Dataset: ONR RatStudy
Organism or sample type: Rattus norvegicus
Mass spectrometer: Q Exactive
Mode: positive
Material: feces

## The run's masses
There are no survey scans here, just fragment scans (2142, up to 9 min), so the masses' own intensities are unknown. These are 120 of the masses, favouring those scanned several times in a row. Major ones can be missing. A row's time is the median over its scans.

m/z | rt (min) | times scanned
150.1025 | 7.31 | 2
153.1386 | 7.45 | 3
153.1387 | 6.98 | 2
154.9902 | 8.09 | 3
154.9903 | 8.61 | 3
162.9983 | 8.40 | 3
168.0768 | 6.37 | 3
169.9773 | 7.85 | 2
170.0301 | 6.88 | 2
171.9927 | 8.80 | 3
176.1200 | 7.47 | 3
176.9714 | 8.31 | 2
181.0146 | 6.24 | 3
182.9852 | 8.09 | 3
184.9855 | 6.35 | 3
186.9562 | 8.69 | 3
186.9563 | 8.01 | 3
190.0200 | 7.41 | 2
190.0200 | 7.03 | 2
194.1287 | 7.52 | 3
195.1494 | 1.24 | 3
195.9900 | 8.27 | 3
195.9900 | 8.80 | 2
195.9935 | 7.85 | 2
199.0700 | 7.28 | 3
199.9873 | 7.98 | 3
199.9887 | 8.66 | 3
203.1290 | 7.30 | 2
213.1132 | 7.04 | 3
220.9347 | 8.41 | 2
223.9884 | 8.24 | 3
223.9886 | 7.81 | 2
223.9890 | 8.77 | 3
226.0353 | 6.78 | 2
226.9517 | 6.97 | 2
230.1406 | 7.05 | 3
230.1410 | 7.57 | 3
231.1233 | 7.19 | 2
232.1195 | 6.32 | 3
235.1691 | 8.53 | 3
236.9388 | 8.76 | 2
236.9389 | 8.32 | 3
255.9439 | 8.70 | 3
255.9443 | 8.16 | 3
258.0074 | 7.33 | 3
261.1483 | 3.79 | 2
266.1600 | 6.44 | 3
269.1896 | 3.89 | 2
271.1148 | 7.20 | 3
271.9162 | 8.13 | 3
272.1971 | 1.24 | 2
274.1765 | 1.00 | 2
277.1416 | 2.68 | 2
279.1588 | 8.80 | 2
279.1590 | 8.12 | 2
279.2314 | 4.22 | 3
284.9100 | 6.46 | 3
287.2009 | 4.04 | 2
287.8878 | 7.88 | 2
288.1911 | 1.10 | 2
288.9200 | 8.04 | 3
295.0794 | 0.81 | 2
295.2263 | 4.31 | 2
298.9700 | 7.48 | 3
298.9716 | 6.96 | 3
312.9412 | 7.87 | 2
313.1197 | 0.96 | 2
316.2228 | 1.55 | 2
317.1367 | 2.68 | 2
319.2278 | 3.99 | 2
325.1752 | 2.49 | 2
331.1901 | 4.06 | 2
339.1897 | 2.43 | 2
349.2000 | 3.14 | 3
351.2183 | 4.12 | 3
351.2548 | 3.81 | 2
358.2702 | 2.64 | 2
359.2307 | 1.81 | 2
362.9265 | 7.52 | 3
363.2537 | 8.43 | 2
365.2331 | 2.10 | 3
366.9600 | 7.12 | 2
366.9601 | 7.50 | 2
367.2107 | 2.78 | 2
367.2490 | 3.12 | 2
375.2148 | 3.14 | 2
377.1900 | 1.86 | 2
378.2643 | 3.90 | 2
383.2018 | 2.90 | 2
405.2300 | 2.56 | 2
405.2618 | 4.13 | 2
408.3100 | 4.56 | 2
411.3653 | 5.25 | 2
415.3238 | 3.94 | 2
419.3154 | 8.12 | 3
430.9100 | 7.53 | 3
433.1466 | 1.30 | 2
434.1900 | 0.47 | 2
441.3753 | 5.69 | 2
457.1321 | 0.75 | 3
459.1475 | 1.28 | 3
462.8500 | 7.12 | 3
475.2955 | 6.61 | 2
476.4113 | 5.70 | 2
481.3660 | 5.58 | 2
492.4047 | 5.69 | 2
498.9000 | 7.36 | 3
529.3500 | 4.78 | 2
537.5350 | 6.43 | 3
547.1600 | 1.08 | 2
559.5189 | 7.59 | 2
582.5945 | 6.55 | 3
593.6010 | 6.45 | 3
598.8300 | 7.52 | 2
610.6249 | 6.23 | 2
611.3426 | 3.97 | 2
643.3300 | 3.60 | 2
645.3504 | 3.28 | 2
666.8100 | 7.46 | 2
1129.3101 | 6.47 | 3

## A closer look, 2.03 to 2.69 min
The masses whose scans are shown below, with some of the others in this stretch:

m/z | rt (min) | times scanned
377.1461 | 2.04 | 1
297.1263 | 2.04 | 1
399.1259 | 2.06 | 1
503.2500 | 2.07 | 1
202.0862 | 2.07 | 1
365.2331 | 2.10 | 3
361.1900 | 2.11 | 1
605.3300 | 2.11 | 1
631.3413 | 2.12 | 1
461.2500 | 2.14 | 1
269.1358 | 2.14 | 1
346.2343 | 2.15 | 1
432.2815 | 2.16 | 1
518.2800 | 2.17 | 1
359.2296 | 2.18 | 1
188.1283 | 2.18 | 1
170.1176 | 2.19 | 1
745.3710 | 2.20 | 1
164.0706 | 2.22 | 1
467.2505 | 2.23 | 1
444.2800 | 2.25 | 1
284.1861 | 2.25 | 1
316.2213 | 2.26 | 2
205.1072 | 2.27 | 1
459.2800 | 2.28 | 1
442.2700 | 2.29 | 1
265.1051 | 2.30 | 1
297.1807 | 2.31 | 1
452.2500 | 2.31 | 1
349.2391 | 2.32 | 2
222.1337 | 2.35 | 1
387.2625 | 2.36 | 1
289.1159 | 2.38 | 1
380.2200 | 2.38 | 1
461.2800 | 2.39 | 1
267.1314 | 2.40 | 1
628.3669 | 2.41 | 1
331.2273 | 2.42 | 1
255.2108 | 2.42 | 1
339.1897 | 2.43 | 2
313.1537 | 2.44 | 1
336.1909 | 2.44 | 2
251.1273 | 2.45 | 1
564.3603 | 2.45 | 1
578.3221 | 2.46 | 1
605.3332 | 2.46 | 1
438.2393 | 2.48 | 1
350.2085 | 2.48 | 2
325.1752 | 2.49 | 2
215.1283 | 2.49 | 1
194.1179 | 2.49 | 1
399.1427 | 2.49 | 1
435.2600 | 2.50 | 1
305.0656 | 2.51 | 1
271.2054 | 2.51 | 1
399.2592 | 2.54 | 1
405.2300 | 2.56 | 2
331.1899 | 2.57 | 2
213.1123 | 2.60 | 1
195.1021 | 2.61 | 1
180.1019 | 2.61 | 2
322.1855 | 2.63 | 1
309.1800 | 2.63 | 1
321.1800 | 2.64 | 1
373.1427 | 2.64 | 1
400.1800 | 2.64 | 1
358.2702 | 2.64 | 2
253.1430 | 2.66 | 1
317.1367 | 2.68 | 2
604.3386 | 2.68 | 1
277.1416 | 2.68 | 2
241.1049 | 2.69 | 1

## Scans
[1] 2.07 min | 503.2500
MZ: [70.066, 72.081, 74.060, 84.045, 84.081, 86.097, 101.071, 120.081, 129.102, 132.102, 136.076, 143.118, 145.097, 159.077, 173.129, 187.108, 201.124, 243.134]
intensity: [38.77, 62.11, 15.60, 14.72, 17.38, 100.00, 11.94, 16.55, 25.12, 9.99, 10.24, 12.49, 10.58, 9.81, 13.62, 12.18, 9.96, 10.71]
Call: Tentative composition C20H35N6O9+. Confidence 0.69.
Assigned peaks: 70.066: C4H8N+; 72.081: C4H10N+; 74.060: C3H8NO+; 84.045: C4H6NO+; 84.081: C5H10N+; 86.097: C5H12N+; 101.071: C4H9N2O+; 120.081: C8H10N+; 129.102: C6H13N2O+; 132.102: C6H14NO2+; 136.076: C8H10NO+; 143.118: C7H15N2O+; 145.097: C6H13N2O2+; 159.077: C6H11N2O3+; 173.129: C8H17N2O2+; 187.108: C8H15N2O3+; 201.124: C9H17N2O3+

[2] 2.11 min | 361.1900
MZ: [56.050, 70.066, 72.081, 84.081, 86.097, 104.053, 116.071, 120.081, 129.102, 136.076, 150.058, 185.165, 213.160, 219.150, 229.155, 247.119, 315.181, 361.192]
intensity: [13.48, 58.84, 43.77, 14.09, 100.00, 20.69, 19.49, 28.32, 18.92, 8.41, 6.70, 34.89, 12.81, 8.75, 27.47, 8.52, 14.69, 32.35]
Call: Composition C18H25N4O4+; not identified further. Confidence 0.92.
Assigned peaks: 56.050: C3H6N+; 70.066: C4H8N+; 72.081: C4H10N+; 84.081: C5H10N+; 86.097: C5H12N+; 116.071: C5H10NO2+; 120.081: C8H10N+; 129.102: C6H13N2O+; 136.076: C8H10NO+; 185.165: C10H21N2O+; 213.160: C11H21N2O2+; 219.150: C13H19N2O+; 229.155: C11H21N2O3+; 247.119: C12H15N4O2+; 315.181: C17H23N4O2+ (loss of CH2O2)

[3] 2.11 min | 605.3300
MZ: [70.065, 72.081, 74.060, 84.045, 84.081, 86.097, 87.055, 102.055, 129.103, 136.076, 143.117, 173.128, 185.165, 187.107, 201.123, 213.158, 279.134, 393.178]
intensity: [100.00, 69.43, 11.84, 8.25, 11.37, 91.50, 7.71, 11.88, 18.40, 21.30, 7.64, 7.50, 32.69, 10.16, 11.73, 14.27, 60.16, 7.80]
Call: Ion C29H45N6O8+, likely [M+H]+ of C29H44N6O8; structure open. Confidence 0.98. Likely class: Polypeptides.
Assigned peaks: 70.065: C4H8N+; 72.081: C4H10N+; 74.060: C3H8NO+; 84.045: C4H6NO+; 84.081: C5H10N+; 86.097: C5H12N+; 87.055: C3H7N2O+; 102.055: C4H8NO2+; 129.103: C6H13N2O+; 136.076: C8H10NO+; 173.128: C8H17N2O2+; 185.165: C10H21N2O+; 187.107: C8H15N2O3+; 201.123: C9H17N2O3+; 393.178: C18H25N4O6+

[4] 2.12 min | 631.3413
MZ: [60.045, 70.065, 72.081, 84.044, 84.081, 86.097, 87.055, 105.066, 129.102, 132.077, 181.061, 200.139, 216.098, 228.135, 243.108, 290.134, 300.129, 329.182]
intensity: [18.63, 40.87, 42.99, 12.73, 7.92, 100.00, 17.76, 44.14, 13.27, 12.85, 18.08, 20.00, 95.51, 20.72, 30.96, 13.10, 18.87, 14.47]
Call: Ion C26H47N8O10+, likely [M+H]+ of C26H46N8O10; structure open. Confidence 0.91.
Assigned peaks: 60.045: C2H6NO+; 70.065: C4H8N+; 72.081: C4H10N+; 84.044: C4H6NO+; 84.081: C5H10N+; 86.097: C5H12N+; 87.055: C3H7N2O+; 105.066: C3H9N2O2+; 129.102: C6H13N2O+; 132.077: C4H10N3O2+; 181.061: C8H9N2O3+; 200.139: C9H18N3O2+; 228.135: C10H18N3O3+

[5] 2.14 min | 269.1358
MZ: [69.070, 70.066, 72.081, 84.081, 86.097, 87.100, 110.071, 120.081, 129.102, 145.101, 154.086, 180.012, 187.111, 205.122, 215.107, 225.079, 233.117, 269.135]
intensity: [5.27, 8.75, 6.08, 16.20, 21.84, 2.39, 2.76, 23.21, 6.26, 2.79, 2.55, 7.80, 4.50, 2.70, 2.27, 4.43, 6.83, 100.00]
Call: Composition C9H21N2O7+; not identified further. May be an in-source fragment. Confidence 0.95.
Assigned peaks: 69.070: C5H9+; 70.066: C4H8N+; 72.081: C4H10N+; 84.081: C5H10N+; 86.097: C5H12N+; 120.081: C8H10N+; 129.102: C6H13N2O+; 154.086: C8H12NO2+; 269.135: C9H21N2O7+ precursor

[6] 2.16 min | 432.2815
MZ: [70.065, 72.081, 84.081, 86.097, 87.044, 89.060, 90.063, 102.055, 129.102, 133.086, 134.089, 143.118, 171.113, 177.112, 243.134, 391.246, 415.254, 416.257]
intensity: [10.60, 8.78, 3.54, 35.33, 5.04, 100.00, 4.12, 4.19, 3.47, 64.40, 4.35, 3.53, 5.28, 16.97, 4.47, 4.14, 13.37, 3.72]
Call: Composition C18H42NO10+; not identified further. Confidence 1.00. Likely class: Organooxygen compounds.
Assigned peaks: 87.044: C4H7O2+; 89.060: C4H9O2+; 133.086: C6H13O3+; 177.112: C8H17O4+; 415.254: C18H39O10+ (loss of NH3)

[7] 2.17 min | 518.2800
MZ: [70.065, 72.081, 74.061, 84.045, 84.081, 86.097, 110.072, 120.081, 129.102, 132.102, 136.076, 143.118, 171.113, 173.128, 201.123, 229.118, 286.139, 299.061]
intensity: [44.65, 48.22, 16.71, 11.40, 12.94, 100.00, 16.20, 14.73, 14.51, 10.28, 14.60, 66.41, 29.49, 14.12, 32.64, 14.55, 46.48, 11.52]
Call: Ion C22H40N5O9+, likely [M+H]+ of C22H39N5O9; structure open. Confidence 0.93. Likely class: Carboxylic acids and derivatives.
Assigned peaks: 70.065: C4H8N+; 72.081: C4H10N+; 74.061: C3H8NO+; 84.045: C4H6NO+; 84.081: C5H10N+; 86.097: C5H12N+; 110.072: C5H8N3+; 120.081: C8H10N+; 129.102: C6H13N2O+; 132.102: C6H14NO2+; 136.076: C8H10NO+; 143.118: C7H15N2O+; 171.113: C8H15N2O2+; 173.128: C8H17N2O2+; 201.123: C9H17N2O3+; 229.118: C10H17N2O4+; 286.139: C12H20N3O5+

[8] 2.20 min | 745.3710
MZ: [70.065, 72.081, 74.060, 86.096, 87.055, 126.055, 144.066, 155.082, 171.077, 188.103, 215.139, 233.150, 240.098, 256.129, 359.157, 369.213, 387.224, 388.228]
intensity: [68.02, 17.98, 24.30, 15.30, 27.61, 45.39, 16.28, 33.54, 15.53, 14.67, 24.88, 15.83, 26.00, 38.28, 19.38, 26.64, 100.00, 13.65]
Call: By mass alone: 144.066 C6H10NO3+, 87.055 C3H7N2O+, 86.096 C5H12N+, 74.060 C3H8NO+, 72.081 C4H10N+, 70.065 C4H8N+. No confident formula. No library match.

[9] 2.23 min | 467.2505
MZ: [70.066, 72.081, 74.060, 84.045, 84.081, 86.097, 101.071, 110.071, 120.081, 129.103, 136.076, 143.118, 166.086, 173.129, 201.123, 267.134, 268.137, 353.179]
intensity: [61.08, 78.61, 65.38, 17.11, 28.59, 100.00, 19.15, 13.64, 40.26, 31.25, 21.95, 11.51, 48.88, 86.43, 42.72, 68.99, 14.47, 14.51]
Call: Ion C22H35N4O7+, likely [M+H]+ of C22H34N4O7; structure open. Confidence 0.93. Likely class: Polypeptides.
Assigned peaks: 70.066: C4H8N+; 72.081: C4H10N+; 74.060: C3H8NO+; 84.045: C4H6NO+; 84.081: C5H10N+; 86.097: C5H12N+; 101.071: C4H9N2O+; 110.071: C5H8N3+; 120.081: C8H10N+; 129.103: C6H13N2O+; 136.076: C8H10NO+; 143.118: C7H15N2O+; 166.086: C9H12NO2+; 173.129: C8H17N2O2+; 201.123: C9H17N2O3+; 267.134: C13H19N2O4+

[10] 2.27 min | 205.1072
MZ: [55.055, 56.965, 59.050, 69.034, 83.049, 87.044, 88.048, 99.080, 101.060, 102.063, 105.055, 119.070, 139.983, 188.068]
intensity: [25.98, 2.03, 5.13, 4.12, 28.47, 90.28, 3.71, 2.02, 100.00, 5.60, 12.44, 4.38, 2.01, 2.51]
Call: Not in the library, but it fragments like 3-hydroxybutyroyl 5-aminovaleric acid (CC(O)CC(=O)NCCCCC(=O)O) offset by +0.9840 = +O -HN. 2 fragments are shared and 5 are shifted. Formula C9H16O5, [M+H]+. The link is tentative.
Assigned peaks: 55.055: C4H7+; 69.034: C4H5O+; 83.049: C5H7O+; 87.044: C4H7O2+; 101.060: C5H9O2+; 105.055: C4H9O3+; 119.070: C5H11O3+ (loss of C4H6O2)

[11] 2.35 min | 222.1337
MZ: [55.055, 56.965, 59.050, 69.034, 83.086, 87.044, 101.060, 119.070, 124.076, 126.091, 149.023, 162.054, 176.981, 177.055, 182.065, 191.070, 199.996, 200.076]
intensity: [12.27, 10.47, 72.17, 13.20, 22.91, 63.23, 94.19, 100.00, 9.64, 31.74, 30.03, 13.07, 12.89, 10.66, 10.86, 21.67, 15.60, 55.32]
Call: Composition C9H20NO5+; not identified further. Confidence 1.00.
Assigned peaks: 55.055: C4H7+; 59.050: C3H7O+; 69.034: C4H5O+; 83.086: C6H11+; 87.044: C4H7O2+; 101.060: C5H9O2+; 119.070: C5H11O3+

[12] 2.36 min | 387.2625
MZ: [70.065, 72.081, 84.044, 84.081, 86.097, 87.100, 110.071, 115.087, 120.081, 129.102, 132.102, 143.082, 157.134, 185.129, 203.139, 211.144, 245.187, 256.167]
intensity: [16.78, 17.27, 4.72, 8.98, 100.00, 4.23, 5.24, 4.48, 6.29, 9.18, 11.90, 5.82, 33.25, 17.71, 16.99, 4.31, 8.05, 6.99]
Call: Ion C18H35N4O5+, likely [M+H]+ of C18H34N4O5; structure open. Confidence 0.91.
Assigned peaks: 70.065: C4H8N+; 72.081: C4H10N+; 84.044: C4H6NO+; 84.081: C5H10N+; 86.097: C5H12N+; 110.071: C5H8N3+; 115.087: C5H11N2O+; 120.081: C8H10N+; 129.102: C6H13N2O+; 132.102: C6H14NO2+; 143.082: C6H11N2O2+; 157.134: C8H17N2O+; 185.129: C9H17N2O2+; 203.139: C9H19N2O3+; 211.144: C11H19N2O2+; 245.187: C12H25N2O3+; 256.167: C12H22N3O3+
Candidates for C18H34N4O5 [M+H]+, with the chance of each: 0.09 CCC(C)C(N)C(=O)NC(C)C(=O)NC(C)C(=O)NC(C(=O)O)C(C)CC; 0.06 CCC(C)C(NC(=O)C(NC(=O)C(C)NC(=O)C(C)N)C(C)CC)C(=O)O; 0.03 CCC(C)C(NC(=O)C(C)NC(=O)C(C)NC(=O)C(N)CC(C)C)C(=O)O (in silico); 0.82 none of these

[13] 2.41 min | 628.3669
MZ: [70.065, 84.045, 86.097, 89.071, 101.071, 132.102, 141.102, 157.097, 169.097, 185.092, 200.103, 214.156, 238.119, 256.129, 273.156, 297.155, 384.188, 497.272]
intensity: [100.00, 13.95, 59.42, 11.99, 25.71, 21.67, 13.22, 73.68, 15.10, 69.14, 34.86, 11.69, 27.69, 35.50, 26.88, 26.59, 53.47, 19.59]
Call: Ion C28H50N7O9+, likely [M+H]+ of C28H49N7O9; structure open. Confidence 0.96. Likely class: Polypeptides.
Assigned peaks: 70.065: C4H8N+; 84.045: C4H6NO+; 86.097: C5H12N+; 89.071: C3H9N2O+; 101.071: C4H9N2O+; 132.102: C6H14NO2+; 141.102: C7H13N2O+; 157.097: C7H13N2O2+; 169.097: C8H13N2O2+; 185.092: C8H13N2O3+; 200.103: C8H14N3O3+; 214.156: C10H20N3O2+; 238.119: C11H16N3O3+; 273.156: C11H21N4O4+; 384.188: C16H26N5O6+

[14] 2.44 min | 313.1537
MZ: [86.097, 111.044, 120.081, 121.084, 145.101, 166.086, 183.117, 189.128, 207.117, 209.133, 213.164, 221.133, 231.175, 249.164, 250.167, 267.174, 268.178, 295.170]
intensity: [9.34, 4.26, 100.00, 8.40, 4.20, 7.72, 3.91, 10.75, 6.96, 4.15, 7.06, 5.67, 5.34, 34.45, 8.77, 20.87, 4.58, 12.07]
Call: [M+H]+ of C18H20N2O3: Phe-Phe, NC(Cc1ccccc1)C(=O)NC(Cc1ccccc1)C(=O)O, or an isomer much like it. Confidence 0.97.
Assigned peaks: 86.097: C5H12N+; 111.044: C6H7O2+; 120.081: C8H10N+; 145.101: C11H13+; 166.086: C9H12NO2+; 189.128: C13H17O+; 207.117: C16H15+; 209.133: C16H17+; 213.164: C16H21+ (loss of C2N2O3); 221.133: C17H17+ (loss of CH4N2O3)

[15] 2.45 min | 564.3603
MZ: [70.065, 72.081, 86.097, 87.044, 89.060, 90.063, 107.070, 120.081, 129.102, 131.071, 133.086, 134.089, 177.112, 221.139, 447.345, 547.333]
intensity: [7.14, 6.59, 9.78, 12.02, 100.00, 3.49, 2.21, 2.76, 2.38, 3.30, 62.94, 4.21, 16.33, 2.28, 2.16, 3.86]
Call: Composition C24H54NO13+; not identified further. Confidence 1.00. Likely class: Organooxygen compounds.
Assigned peaks: 87.044: C4H7O2+; 89.060: C4H9O2+; 133.086: C6H13O3+; 177.112: C8H17O4+

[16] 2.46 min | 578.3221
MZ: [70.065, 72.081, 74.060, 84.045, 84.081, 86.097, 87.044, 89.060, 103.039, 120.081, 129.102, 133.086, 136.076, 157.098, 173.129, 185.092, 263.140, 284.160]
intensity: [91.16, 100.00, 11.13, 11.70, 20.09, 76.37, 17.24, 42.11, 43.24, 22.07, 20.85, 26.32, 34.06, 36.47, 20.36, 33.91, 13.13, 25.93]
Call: Ion C28H44N5O8+, likely [M+H]+ of C28H43N5O8; structure open. Confidence 0.96. Likely class: Polypeptides.
Assigned peaks: 70.065: C4H8N+; 72.081: C4H10N+; 74.060: C3H8NO+; 84.045: C4H6NO+; 84.081: C5H10N+; 86.097: C5H12N+; 87.044: C4H7O2+; 103.039: C4H7O3+; 120.081: C8H10N+; 129.102: C6H13N2O+; 136.076: C8H10NO+; 157.098: C7H13N2O2+; 173.129: C8H17N2O2+; 185.092: C8H13N2O3+; 263.140: C14H19N2O3+; 284.160: C13H22N3O4+

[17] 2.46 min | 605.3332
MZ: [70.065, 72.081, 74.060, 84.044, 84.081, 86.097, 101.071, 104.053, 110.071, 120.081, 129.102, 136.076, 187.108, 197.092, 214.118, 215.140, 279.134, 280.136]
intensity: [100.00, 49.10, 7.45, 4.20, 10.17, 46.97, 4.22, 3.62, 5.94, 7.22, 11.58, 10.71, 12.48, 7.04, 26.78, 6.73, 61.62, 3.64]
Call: Composition C29H45N6O8+; not identified further. Confidence 1.00. Likely class: Polypeptides.
Assigned peaks: 70.065: C4H8N+; 72.081: C4H10N+; 74.060: C3H8NO+; 84.044: C4H6NO+; 84.081: C5H10N+; 86.097: C5H12N+; 101.071: C4H9N2O+; 110.071: C5H8N3+; 120.081: C8H10N+; 129.102: C6H13N2O+; 136.076: C8H10NO+; 187.108: C8H15N2O3+; 197.092: C9H13N2O3+; 214.118: C9H16N3O3+; 215.140: C10H19N2O3+

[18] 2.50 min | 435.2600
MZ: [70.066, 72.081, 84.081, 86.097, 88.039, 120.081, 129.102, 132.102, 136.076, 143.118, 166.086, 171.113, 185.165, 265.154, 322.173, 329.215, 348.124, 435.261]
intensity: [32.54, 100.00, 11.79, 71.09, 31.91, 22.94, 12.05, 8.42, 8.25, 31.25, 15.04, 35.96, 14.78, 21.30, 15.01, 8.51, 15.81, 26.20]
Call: Ion C22H35N4O5+, likely [M+H]+ of C22H34N4O5; structure open. Confidence 0.96. Likely class: Polypeptides.
Assigned peaks: 70.066: C4H8N+; 72.081: C4H10N+; 84.081: C5H10N+; 86.097: C5H12N+; 88.039: C3H6NO2+; 120.081: C8H10N+; 129.102: C6H13N2O+; 132.102: C6H14NO2+; 136.076: C8H10NO+; 143.118: C7H15N2O+; 166.086: C9H12NO2+; 171.113: C8H15N2O2+; 185.165: C10H21N2O+; 265.154: C14H21N2O3+; 435.261: C22H35N4O5+ precursor

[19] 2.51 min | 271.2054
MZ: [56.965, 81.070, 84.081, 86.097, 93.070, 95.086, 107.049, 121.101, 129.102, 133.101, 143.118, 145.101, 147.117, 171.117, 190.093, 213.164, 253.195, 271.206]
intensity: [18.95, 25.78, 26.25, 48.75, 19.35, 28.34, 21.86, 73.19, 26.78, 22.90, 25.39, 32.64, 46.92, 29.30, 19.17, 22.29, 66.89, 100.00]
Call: Losses from the precursor: H2O to 253.195. By mass alone: 171.117 C13H15+, 147.117 C11H15+, 145.101 C11H13+, 133.101 C10H13+, 121.101 C9H13+, 95.086 C7H11+, 93.070 C7H9+, 81.070 C6H9+. No confident formula. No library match.

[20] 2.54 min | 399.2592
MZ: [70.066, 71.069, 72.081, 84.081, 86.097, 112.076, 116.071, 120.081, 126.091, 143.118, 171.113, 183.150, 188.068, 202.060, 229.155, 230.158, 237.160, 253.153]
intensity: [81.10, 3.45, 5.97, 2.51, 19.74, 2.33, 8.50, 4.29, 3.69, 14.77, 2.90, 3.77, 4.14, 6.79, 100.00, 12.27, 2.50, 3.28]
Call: Ion C19H35N4O5+, likely [M+H]+ of C19H34N4O5; structure open. Confidence 0.96. Likely class: Polypeptides.
Assigned peaks: 70.066: C4H8N+; 72.081: C4H10N+; 86.097: C5H12N+; 116.071: C5H10NO2+; 120.081: C8H10N+; 143.118: C7H15N2O+; 202.060: C10H8N3O2+; 229.155: C11H21N2O3+
Candidates for C19H34N4O5 [M+H]+, with the chance of each: 0.07 CCC(C)C(NC(=O)CN)C(=O)NC(C(=O)N1CCCC1C(=O)O)C(C)CC (in silico); 0.06 CCC(C)C(NC(=O)CN)C(=O)NC(CC(C)C)C(=O)N1CCCC1C(=O)O (in silico); 0.87 none of these

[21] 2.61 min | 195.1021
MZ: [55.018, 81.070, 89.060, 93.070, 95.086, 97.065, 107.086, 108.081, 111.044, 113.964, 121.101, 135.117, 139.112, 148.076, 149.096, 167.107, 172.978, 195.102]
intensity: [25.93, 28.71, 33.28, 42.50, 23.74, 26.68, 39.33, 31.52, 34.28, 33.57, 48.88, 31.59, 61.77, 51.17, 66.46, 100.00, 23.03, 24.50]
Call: Composition C11H15O3+; not identified further. Confidence 1.00.
Assigned peaks: 55.018: C3H3O+; 81.070: C6H9+; 93.070: C7H9+; 95.086: C7H11+; 97.065: C6H9O+ (loss of C5H6O2); 107.086: C8H11+ (loss of C3H4O3); 111.044: C6H7O2+ (loss of C5H8O); 121.101: C9H13+ (loss of C2H2O3); 139.112: C9H15O+ (loss of C2O2); 149.096: C10H13O+ (loss of CH2O2); 167.107: C10H15O2+ (loss of CO); 195.102: C11H15O3+ precursor

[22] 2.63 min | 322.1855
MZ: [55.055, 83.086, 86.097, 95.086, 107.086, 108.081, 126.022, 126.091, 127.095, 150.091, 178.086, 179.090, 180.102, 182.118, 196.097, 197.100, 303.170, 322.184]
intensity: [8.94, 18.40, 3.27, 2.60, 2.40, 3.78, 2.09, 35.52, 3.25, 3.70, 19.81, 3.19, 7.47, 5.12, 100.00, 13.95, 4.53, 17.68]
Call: Tentative composition C17H25N2O4+. What was isolated is the M+1 isotope of that ion. Confidence 0.59.

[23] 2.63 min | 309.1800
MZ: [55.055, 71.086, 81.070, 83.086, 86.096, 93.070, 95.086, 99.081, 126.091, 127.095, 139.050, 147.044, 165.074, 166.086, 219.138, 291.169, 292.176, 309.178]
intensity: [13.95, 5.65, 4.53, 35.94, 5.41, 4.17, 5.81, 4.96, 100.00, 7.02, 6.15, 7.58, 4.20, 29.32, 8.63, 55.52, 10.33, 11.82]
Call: Tentative composition C16H25N2O4+. This spectrum alone may not be enough to confirm it. Confidence 0.63.
Assigned peaks: 55.055: C4H7+; 71.086: C5H11+; 81.070: C6H9+; 83.086: C6H11+; 86.096: C5H12N+; 93.070: C7H9+; 95.086: C7H11+; 99.081: C6H11O+; 126.091: C7H12NO+; 139.050: C6H7N2O2+; 147.044: C9H7O2+; 166.086: C9H12NO2+; 219.138: C14H19O2+ (loss of C2H6N2O2); 291.169: C16H23N2O3+ (loss of H2O); 309.178: C16H25N2O4+ precursor

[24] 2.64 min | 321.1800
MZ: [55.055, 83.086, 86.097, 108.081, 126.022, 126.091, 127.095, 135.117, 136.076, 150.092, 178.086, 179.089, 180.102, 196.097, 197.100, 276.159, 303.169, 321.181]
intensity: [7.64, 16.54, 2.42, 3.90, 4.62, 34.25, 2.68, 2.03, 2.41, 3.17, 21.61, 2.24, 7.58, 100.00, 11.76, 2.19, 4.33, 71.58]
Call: Tentative composition C17H25N2O4+. Confidence 0.81.
Assigned peaks: 55.055: C4H7+; 83.086: C6H11+; 126.091: C7H12NO+; 178.086: C10H12NO2+; 180.102: C10H14NO2+; 196.097: C10H14NO3+; 303.169: C17H23N2O3+ (loss of H2O); 321.181: C17H25N2O4+ precursor

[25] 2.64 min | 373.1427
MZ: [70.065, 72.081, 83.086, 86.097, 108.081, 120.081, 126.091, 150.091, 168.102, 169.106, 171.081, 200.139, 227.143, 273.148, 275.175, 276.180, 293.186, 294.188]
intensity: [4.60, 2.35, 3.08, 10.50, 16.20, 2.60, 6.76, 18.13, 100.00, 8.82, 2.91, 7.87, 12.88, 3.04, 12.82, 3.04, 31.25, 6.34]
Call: Losses from the precursor: SO3 to 293.186. By mass alone: 108.081 C7H10N+, 86.097 C5H12N+. No confident formula. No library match.

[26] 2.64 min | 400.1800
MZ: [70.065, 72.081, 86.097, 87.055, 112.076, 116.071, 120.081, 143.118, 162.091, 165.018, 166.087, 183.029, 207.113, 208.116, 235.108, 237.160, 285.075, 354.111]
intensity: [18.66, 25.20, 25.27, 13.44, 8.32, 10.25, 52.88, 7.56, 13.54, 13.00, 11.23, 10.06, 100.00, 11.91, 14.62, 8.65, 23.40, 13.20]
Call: By mass alone: 120.081 C8H10N+, 116.071 C5H10NO2+, 87.055 C3H7N2O+, 86.097 C5H12N+, 72.081 C4H10N+, 70.065 C4H8N+. No confident formula. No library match.

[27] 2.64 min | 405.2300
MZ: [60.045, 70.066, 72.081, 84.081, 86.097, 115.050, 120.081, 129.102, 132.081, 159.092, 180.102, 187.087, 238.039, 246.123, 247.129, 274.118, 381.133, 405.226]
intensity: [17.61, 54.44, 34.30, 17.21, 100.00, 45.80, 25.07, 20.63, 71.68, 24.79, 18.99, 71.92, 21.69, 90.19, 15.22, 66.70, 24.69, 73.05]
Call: By mass alone: 132.081 C9H10N+, 120.081 C8H10N+, 86.097 C5H12N+, 84.081 C5H10N+, 72.081 C4H10N+, 70.066 C4H8N+, 60.045 C2H6NO+. No confident formula. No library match.

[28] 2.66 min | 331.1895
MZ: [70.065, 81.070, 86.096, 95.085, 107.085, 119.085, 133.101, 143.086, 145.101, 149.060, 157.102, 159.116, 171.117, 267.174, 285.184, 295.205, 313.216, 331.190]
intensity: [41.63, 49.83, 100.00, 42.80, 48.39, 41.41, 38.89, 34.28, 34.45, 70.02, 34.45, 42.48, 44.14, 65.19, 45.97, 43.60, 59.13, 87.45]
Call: Losses from the precursor: CH2O2 to 285.184, CH2O2 + H2O to 267.174. By mass alone: 171.117 C13H15+, 159.116 C12H15+, 157.102 C12H13+, 145.101 C11H13+, 143.086 C11H11+, 133.101 C10H13+, 119.085 C9H11+, 107.085 C8H11+, 95.085 C7H11+, 86.096 C5H12N+, 81.070 C6H9+, 70.065 C4H8N+. No confident formula. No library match.

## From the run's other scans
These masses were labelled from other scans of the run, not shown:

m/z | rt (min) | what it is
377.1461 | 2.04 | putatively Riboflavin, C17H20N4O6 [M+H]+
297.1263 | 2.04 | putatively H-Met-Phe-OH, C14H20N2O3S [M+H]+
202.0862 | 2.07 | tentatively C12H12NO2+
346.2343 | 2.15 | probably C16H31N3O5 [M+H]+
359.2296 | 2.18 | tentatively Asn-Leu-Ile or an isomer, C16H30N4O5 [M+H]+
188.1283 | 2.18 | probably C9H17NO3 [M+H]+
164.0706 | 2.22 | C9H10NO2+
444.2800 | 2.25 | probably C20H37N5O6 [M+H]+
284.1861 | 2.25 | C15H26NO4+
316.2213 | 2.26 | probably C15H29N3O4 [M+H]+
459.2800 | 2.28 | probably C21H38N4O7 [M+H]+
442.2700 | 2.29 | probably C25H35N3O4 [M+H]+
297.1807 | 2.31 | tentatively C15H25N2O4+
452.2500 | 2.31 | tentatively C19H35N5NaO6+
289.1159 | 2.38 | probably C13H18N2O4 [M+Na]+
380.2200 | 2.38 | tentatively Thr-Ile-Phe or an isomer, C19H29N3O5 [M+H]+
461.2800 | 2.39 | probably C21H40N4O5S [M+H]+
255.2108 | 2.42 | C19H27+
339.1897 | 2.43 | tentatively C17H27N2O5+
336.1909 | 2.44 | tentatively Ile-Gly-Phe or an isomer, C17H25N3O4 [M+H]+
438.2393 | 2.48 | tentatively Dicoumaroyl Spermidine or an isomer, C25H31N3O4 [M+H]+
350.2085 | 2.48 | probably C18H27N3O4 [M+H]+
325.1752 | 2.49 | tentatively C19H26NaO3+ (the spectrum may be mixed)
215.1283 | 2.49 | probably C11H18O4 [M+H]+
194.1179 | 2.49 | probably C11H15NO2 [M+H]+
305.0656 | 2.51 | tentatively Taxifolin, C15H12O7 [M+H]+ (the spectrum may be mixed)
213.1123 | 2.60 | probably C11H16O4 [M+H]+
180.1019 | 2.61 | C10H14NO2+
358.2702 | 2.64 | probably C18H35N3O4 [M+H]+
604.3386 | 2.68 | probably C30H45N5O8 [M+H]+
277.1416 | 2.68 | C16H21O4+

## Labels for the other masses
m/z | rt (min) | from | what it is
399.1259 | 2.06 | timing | probably [M+Na]+ of the molecule that gives 377.1461 (putatively Riboflavin)
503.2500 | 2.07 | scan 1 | tentatively C20H35N6O9+
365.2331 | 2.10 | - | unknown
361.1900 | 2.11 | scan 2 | C18H25N4O4+
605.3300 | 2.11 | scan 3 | probably C29H44N6O8 [M+H]+
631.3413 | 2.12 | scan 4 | probably C26H46N8O10 [M+H]+
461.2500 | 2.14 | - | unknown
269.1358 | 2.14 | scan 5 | probably C9H21N2O7+
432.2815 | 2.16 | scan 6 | C18H42NO10+
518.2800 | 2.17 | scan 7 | probably C22H39N5O9 [M+H]+
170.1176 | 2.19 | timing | probably [M+H-H2O]+ of the molecule that gives 188.1283 (C9H17NO3)
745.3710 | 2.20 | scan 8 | unknown
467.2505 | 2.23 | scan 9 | probably C22H34N4O7 [M+H]+
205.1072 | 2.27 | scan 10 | probably C9H16O5 [M+H]+
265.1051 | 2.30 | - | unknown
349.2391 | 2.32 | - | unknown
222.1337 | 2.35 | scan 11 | C9H20NO5+
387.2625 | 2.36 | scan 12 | probably C18H34N4O5 [M+H]+
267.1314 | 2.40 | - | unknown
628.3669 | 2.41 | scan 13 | probably C28H49N7O9 [M+H]+
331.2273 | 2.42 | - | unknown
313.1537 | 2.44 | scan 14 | Phe-Phe or an isomer, C18H20N2O3 [M+H]+
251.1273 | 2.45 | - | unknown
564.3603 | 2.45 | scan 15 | C24H54NO13+
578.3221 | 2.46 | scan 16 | probably C28H43N5O8 [M+H]+
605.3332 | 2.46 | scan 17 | C29H45N6O8+
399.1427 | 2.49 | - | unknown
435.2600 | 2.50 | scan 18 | probably C22H34N4O5 [M+H]+
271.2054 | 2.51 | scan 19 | unknown
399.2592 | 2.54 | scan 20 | probably C19H34N4O5 [M+H]+
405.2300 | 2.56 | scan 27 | unknown
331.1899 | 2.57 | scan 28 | unknown
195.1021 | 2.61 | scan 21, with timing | probably [M+H-H2O]+ of the molecule that gives 213.1123 (C11H16O4)
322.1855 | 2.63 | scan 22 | perhaps an isotope peak of C17H25N2O4+
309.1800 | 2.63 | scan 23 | tentatively C16H25N2O4+
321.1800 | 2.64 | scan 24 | tentatively C17H25N2O4+
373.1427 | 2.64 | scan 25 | unknown
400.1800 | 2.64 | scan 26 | unknown
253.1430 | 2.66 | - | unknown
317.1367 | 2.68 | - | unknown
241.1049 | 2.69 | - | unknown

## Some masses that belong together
- At 2.04 min, 2 masses probably come from one molecule, putatively Riboflavin (C17H20N4O6): 377.1461 [M+H]+ and 399.1259 [M+Na]+.
- At 2.18 min, 2 masses probably come from one molecule, C9H17NO3: 188.1283 [M+H]+ and 170.1176 [M+H-H2O]+.
- At 2.60 min, 2 masses probably come from one molecule, C11H16O4: 213.1123 [M+H]+ and 195.1021 [M+H-H2O]+.